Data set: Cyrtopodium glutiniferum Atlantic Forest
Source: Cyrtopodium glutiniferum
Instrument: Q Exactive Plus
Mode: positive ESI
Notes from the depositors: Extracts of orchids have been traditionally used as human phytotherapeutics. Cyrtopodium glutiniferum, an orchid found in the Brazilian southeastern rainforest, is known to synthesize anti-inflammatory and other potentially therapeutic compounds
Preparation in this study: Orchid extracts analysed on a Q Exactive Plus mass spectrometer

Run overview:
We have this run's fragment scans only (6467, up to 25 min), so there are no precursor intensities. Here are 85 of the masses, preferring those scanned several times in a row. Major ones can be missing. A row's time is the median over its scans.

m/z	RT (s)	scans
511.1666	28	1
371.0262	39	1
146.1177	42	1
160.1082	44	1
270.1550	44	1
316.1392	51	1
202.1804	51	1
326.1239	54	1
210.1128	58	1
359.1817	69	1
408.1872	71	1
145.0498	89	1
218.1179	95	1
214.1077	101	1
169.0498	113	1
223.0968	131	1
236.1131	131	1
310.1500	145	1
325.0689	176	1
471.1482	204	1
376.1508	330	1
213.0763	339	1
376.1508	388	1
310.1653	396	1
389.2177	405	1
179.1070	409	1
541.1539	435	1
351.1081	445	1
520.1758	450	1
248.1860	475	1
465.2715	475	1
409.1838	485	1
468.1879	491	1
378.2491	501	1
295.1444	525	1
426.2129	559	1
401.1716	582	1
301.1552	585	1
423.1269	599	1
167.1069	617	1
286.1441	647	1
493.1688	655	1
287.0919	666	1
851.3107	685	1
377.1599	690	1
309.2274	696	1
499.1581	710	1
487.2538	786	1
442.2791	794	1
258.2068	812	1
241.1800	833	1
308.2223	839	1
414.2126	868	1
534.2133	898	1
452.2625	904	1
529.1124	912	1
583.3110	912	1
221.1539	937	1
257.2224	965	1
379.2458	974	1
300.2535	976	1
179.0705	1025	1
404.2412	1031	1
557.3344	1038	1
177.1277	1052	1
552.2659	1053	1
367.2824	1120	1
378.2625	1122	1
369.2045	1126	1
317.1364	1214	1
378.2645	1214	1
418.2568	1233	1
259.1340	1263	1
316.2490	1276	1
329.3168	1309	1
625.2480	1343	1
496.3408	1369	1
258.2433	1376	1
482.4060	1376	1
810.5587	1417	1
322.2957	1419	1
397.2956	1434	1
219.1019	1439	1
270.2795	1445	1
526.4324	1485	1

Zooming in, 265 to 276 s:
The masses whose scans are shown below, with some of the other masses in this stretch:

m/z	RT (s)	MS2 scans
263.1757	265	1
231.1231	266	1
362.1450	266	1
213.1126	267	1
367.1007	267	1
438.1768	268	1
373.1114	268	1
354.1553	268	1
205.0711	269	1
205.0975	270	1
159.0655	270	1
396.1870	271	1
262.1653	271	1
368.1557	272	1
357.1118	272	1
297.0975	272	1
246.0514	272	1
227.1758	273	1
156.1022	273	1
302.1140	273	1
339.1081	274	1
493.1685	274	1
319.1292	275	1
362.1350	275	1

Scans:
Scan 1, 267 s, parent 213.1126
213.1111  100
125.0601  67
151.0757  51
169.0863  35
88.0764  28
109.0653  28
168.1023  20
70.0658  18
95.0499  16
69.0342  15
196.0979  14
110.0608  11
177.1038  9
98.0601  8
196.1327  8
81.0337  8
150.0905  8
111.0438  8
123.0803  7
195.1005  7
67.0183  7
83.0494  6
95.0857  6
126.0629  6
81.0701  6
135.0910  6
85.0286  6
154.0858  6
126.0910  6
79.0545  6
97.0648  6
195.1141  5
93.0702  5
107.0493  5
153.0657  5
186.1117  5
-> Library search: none. No confident formula. Small ions: 125.0601 C7H9O2+, 109.0653 C7H9O+, 107.0493 C7H7O+, 97.0648 C6H9O+, 95.0857 C7H11+, 95.0499 C6H7O+, 93.0702 C7H9+, 88.0764 C4H10NO+, 85.0286 C4H5O2+, 83.0494 C5H7O+, 81.0701 C6H9+, 81.0337 C5H5O+, 79.0545 C6H7+, 70.0658 C4H8N+, 69.0342 C4H5O+, 67.0183 C4H3O+. Often a marker: 70.0658 (proline immonium); isomers are possible.

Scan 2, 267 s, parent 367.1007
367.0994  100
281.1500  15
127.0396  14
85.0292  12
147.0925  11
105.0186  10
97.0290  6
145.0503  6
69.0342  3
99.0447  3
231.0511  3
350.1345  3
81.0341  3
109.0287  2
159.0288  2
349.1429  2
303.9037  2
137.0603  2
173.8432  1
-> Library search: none. No confident formula. Small ions: 147.0925 C9H11N2+, 145.0503 C6H9O4+, 137.0603 C8H9O2+, 127.0396 C6H7O3+, 109.0287 C6H5O2+, 105.0186 C3H5O4+, 99.0447 C5H7O2+, 97.0290 C5H5O2+, 85.0292 C4H5O2+, 81.0341 C5H5O+, 69.0342 C4H5O+.

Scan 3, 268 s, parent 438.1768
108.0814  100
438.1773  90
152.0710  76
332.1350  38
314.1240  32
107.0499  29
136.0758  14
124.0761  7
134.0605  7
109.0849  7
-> Tentative composition C21H28NO9+.
Fragment ions: 107.0499 C7H7O+ | 108.0814 C7H10N+ | 124.0761 C7H10NO+ | 134.0605 C8H8NO+ | 136.0758 C8H10NO+ | 152.0710 C8H10NO2+ | 314.1240 C14H20NO7+ (C7H8O2 lost) | 332.1350 C14H22NO8+ (C7H6O lost) | 438.1773 C21H28NO9+ precursor

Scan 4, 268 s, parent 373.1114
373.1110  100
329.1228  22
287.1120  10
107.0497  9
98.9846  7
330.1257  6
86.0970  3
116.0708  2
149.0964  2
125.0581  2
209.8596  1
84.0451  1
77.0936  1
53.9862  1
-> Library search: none. No confident formula. Neutral losses: CO2 to 329.1228, C3H2O3 to 287.1120. Small ions: 149.0964 C10H13O+, 116.0708 C5H10NO2+, 107.0497 C7H7O+, 86.0970 C5H12N+, 84.0451 C4H6NO+.

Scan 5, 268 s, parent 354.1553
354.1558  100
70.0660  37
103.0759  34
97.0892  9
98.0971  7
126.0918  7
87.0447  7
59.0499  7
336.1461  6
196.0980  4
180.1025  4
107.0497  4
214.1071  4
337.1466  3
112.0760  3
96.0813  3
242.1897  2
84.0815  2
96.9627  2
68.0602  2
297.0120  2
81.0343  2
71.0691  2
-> Ion formula C17H24NO7+; adduct and structure open.
Fragment ions: 59.0499 C3H7O+ | 70.0660 C4H8N+ | 81.0343 C5H5O+ | 84.0815 C5H10N+ | 87.0447 C4H7O2+ | 96.0813 C6H10N+ | 98.0971 C6H12N+ | 103.0759 C5H11O2+ | 107.0497 C7H7O+ | 112.0760 C6H10NO+ | 126.0918 C7H12NO+ | 180.1025 C10H14NO2+ (C7H10O5 lost) | 196.0980 C10H14NO3+ (C7H10O4 lost) | 336.1461 C17H22NO6+ (H2O lost) | 354.1558 C17H24NO7+ precursor

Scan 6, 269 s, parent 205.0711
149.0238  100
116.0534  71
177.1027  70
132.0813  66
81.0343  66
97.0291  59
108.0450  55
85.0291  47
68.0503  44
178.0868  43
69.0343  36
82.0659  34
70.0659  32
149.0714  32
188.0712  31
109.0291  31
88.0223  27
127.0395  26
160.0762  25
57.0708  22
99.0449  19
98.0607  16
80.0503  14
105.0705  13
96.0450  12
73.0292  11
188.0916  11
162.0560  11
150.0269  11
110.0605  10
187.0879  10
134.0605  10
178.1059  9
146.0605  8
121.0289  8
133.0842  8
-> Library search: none. No confident formula. Neutral losses: C5H8O4 to 73.0292. Small ions: 149.0714 C8H9N2O+, 127.0395 C6H7O3+, 110.0605 C6H8NO+, 108.0450 C6H6NO+, 99.0449 C5H7O2+, 98.0607 C5H8NO+, 97.0291 C5H5O2+, 96.0450 C5H6NO+, 85.0291 C4H5O2+, 82.0659 C5H8N+, 81.0343 C5H5O+, 80.0503 C5H6N+, 73.0292 C3H5O2+.

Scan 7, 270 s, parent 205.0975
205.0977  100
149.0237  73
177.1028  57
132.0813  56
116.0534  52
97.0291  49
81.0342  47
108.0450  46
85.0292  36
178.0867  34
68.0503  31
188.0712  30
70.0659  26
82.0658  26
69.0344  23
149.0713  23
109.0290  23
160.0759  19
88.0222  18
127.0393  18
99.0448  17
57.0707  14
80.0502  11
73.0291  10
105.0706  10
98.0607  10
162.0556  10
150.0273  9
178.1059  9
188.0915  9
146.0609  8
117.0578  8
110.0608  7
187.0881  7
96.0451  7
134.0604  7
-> Tentative composition C11H13N2O2+.
Fragment ions: 57.0707 C4H9+ (C7H4N2O2 lost) | 68.0503 C4H6N+ (C7H7NO2 lost) | 69.0344 C4H5O+ (C7H8N2O lost) | 70.0659 C4H8N+ (C7H5NO2 lost) | 73.0291 C3H5O2+ (C8H8N2 lost) | 80.0502 C5H6N+ (C6H7NO2 lost) | 81.0342 C5H5O+ (C6H8N2O lost) | 82.0658 C5H8N+ (C6H5NO2 lost) | 85.0292 C4H5O2+ (C7H8N2 lost) | 96.0451 C5H6NO+ (C6H7NO lost) | 97.0291 C5H5O2+ (C6H8N2 lost) | 98.0607 C5H8NO+ (C6H5NO lost) | 99.0448 C5H7O2+ (C6H6N2 lost) | 105.0706 C8H9+ (C3H4N2O2 lost) | 108.0450 C6H6NO+ (C5H7NO lost) | 109.0290 C6H5O2+ (C5H8N2 lost) | 110.0608 C6H8NO+ (C5H5NO lost) | 132.0813 C9H10N+ (C2H3NO2 lost) | 134.0604 C8H8NO+ (C3H5NO lost) | 146.0609 C9H8NO+ (C2H5NO lost) | 149.0713 C8H9N2O+ (C3H4O lost) | 160.0759 C10H10NO+ (CH3NO lost) | 162.0556 C9H8NO2+ (C2H5N lost) | 177.1028 C10H13N2O+ (CO lost) | 178.0867 C10H12NO2+ (HCN lost) | 187.0881 C11H11N2O+ (H2O lost) | 188.0712 C11H10NO2+ (NH3 lost) | 205.0977 C11H13N2O2+ precursor

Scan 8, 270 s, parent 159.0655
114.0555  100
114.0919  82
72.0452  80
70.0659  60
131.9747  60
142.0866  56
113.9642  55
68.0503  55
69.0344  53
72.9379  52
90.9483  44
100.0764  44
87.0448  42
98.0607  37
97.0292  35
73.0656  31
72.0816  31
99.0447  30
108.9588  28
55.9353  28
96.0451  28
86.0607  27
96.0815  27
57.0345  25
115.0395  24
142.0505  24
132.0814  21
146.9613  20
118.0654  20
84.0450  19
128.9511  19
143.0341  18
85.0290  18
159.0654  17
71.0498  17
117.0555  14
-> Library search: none. No confident formula. Neutral losses: C2H2O to 117.0555, C2H4O2 to 99.0447, C3H2O3 to 73.0656. Small ions: 117.0555 C5H9O3+, 115.0395 C5H7O3+, 114.0555 C5H8NO2+, 99.0447 C5H7O2+, 98.0607 C5H8NO+, 97.0292 C5H5O2+, 96.0815 C6H10N+, 96.0451 C5H6NO+, 87.0448 C4H7O2+, 86.0607 C4H8NO+, 85.0290 C4H5O2+, 84.0450 C4H6NO+, 73.0656 C4H9O+, 71.0498 C4H7O+, 68.0503 C4H6N+. Often a marker: 84.0450 (glutamate or glutamine fragment); isomers are possible.

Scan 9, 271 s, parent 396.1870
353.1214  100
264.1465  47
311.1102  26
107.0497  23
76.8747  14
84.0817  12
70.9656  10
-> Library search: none. No confident formula. Neutral losses: C5H8O4 to 264.1465. Small ions: 107.0497 C7H7O+.

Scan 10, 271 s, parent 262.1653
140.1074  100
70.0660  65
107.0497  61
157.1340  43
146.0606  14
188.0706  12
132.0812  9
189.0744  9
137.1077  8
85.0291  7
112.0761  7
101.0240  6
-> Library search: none. No confident formula. Small ions: 157.1340 C8H17N2O+, 140.1074 C8H14NO+, 137.1077 C8H13N2+, 112.0761 C6H10NO+, 101.0240 C4H5O3+, 85.0291 C4H5O2+.

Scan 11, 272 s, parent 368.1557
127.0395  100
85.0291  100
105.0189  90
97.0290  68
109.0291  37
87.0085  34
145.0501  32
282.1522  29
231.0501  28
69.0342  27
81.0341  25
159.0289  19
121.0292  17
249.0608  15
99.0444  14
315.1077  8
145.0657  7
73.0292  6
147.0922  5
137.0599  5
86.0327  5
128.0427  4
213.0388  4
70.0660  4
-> Ion C14H26NO10+, likely [M+NH4]+ of C14H22O10; structure open.
Fragment ions: 69.0342 C4H5O+ | 73.0292 C3H5O2+ | 81.0341 C5H5O+ | 85.0291 C4H5O2+ | 87.0085 C3H3O3+ | 97.0290 C5H5O2+ | 99.0444 C5H7O2+ | 105.0189 C3H5O4+ | 109.0291 C6H5O2+ | 121.0292 C7H5O2+ | 127.0395 C6H7O3+ | 137.0599 C8H9O2+ | 145.0501 C6H9O4+ | 145.0657 C10H9O+ | 159.0289 C6H7O5+ | 249.0608 C9H13O8+ (C5H13NO2 lost)

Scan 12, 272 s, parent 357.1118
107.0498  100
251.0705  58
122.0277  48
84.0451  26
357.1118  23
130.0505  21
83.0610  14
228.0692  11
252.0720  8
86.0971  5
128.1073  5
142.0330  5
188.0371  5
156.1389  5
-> Ion C15H21N2O6S+, likely [M+H]+ of C15H20N2O6S; structure open.
Fragment ions: 83.0610 C4H7N2+ | 84.0451 C4H6NO+ | 86.0971 C5H12N+ | 107.0498 C7H7O+ | 122.0277 C3H8NO2S+ | 128.1073 C7H14NO+ | 130.0505 C5H8NO3+ | 142.0330 C6H8NOS+ | 156.1389 C9H18NO+ | 228.0692 C10H14NO3S+ (C5H7NO3 lost) | 251.0705 C8H15N2O5S+ (C7H6O lost) | 357.1118 C15H21N2O6S+ precursor

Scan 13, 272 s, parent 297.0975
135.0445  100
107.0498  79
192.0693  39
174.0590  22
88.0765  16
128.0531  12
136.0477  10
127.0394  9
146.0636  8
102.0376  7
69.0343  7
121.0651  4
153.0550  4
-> Ion C14H17O7+, likely [M+H]+ of C14H16O7; structure open.
Fragment ions: 69.0343 C4H5O+ | 107.0498 C7H7O+ (C7H10O6 lost) | 121.0651 C8H9O+ (C6H8O6 lost) | 127.0394 C6H7O3+ (C8H10O4 lost) | 135.0445 C8H7O2+ (C6H10O5 lost) | 153.0550 C8H9O3+ (C6H8O4 lost)

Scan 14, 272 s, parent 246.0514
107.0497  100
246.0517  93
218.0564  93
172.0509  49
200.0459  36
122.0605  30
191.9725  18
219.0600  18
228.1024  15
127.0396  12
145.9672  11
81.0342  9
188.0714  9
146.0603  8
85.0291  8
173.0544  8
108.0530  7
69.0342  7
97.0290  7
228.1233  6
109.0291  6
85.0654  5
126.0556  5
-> Ion C11H8N3O4+, likely [M+H]+ of C11H7N3O4; structure open.

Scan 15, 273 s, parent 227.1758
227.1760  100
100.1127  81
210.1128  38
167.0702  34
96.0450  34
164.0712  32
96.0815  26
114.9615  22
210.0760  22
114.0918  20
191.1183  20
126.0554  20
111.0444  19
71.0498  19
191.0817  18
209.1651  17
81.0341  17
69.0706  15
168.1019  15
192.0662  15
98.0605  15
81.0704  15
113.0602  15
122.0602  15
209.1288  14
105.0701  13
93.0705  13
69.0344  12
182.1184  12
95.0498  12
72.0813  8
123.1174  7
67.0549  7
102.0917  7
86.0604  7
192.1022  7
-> Tentative composition C12H23N2O2+.
Fragment ions: 67.0549 C5H7+ (C7H16N2O2 lost) | 69.0344 C4H5O+ (C8H18N2O lost) | 69.0706 C5H9+ (C7H14N2O2 lost) | 71.0498 C4H7O+ (C8H16N2O lost) | 72.0813 C4H10N+ (C8H13NO2 lost) | 81.0341 C5H5O+ (C7H18N2O lost) | 81.0704 C6H9+ (C6H14N2O2 lost) | 86.0604 C4H8NO+ (C8H15NO lost) | 93.0705 C7H9+ (C5H14N2O2 lost) | 95.0498 C6H7O+ (C6H16N2O lost) | 96.0450 C5H6NO+ (C7H17NO lost) | 96.0815 C6H10N+ (C6H13NO2 lost) | 98.0605 C5H8NO+ (C7H15NO lost) | 100.1127 C6H14N+ (C6H9NO2 lost) | 102.0917 C5H12NO+ (C7H11NO lost) | 105.0701 C8H9+ | 111.0444 C6H7O2+ (C6H16N2 lost) | 113.0602 C6H9O2+ (C6H14N2 lost) | 114.0918 C6H12NO+ (C6H11NO lost) | 122.0602 C7H8NO+ | 123.1174 C9H15+ (C3H8N2O2 lost) | 126.0554 C6H8NO2+ (C6H15N lost) | 168.1019 C9H14NO2+ (C3H9N lost) | 182.1184 C10H16NO2+ (C2H7N lost) | 209.1651 C12H21N2O+ (H2O lost) | 227.1760 C12H23N2O2+ precursor

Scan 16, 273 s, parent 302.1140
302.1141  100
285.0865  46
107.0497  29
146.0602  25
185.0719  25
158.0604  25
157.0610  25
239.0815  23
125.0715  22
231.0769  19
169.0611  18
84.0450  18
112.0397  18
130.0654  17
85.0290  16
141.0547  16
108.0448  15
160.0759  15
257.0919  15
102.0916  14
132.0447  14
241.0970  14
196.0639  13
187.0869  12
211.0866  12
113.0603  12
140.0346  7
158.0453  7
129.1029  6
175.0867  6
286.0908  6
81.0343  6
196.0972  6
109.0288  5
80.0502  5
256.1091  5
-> Ion formula C15H16N3O4+; adduct and structure open.
Fragment ions: 80.0502 C5H6N+ | 81.0343 C5H5O+ | 84.0450 C4H6NO+ | 85.0290 C4H5O2+ | 107.0497 C7H7O+ (C8H9N3O3 lost) | 108.0448 C6H6NO+ (C9H10N2O3 lost) | 109.0288 C6H5O2+ (C9H11N3O2 lost) | 112.0397 C5H6NO2+ (C10H10N2O2 lost) | 113.0603 C6H9O2+ (C9H7N3O2 lost) | 125.0715 C6H9N2O+ (C9H7NO3 lost) | 130.0654 C9H8N+ (C6H8N2O4 lost) | 132.0447 C8H6NO+ (C7H10N2O3 lost) | 140.0346 C6H6NO3+ (C9H10N2O lost) | 141.0547 C7H9O3+ (C8H7N3O lost) | 146.0602 C9H8NO+ (C6H8N2O3 lost) | 157.0610 C6H9N2O3+ (C9H7NO lost) | 158.0453 C6H8NO4+ (C9H8N2 lost) | 158.0604 C10H8NO+ (C5H8N2O3 lost) | 160.0759 C10H10NO+ (C5H6N2O3 lost) | 169.0611 C7H9N2O3+ (C8H7NO lost) | 175.0867 C10H11N2O+ (C5H5NO3 lost) | 185.0719 C11H9N2O+ (C4H7NO3 lost) | 187.0869 C11H11N2O+ (C4H5NO3 lost) | 196.0639 C12H8N2O+• | 231.0769 C12H11N2O3+ (C3H5NO lost) | 256.1091 C14H14N3O2+ (CH2O2 lost) | 302.1141 C15H16N3O4+ precursor

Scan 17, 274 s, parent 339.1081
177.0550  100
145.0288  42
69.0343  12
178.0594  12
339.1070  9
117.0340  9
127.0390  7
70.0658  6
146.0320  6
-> Ion formula C16H19O8+; adduct and structure open. Class: Cinnamic acids and derivatives.
Fragment ions: 69.0343 C4H5O+ | 117.0340 C8H5O+ | 127.0390 C6H7O3+ | 145.0288 C9H5O2+ (C7H14O6 lost) | 177.0550 C10H9O3+ (C6H10O5 lost) | 339.1070 C16H19O8+ precursor

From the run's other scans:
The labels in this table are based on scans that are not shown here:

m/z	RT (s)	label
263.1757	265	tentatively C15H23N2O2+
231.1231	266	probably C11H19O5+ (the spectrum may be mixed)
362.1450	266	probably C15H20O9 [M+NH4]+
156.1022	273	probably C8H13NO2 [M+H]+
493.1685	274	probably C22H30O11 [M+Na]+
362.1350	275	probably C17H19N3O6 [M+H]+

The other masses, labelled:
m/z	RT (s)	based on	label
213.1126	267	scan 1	unlabelled
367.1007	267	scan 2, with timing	probably [M+Na]+ of the molecule that gives 362.1450 (C15H20O9)
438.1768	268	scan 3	tentatively C21H28NO9+
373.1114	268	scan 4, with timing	probably [M+Na]+ of the molecule that gives 368.1557 (C14H22O10)
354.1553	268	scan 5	C17H24NO7+
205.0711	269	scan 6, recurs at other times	unlabelled (perhaps background, or a peak's tail)
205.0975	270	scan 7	tentatively C11H13N2O2+
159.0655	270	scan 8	unlabelled
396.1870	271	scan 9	unlabelled
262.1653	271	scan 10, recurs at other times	unlabelled (perhaps background, or a peak's tail)
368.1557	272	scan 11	probably C14H22O10 [M+NH4]+
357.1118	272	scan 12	probably C15H20N2O6S [M+H]+
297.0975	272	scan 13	probably C14H16O7 [M+H]+
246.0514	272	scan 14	probably C11H7N3O4 [M+H]+
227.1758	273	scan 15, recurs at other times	tentatively C12H23N2O2+ (perhaps background, or a peak's tail)
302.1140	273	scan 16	C15H16N3O4+
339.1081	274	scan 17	C16H19O8+
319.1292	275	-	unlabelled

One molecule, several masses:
- At 266 s, 2 masses probably come from one molecule, C15H20O9: 362.1450 [M+NH4]+ and 367.1007 [M+Na]+.
- At 272 s, 2 masses probably come from one molecule, C14H22O10: 368.1557 [M+NH4]+ and 373.1114 [M+Na]+.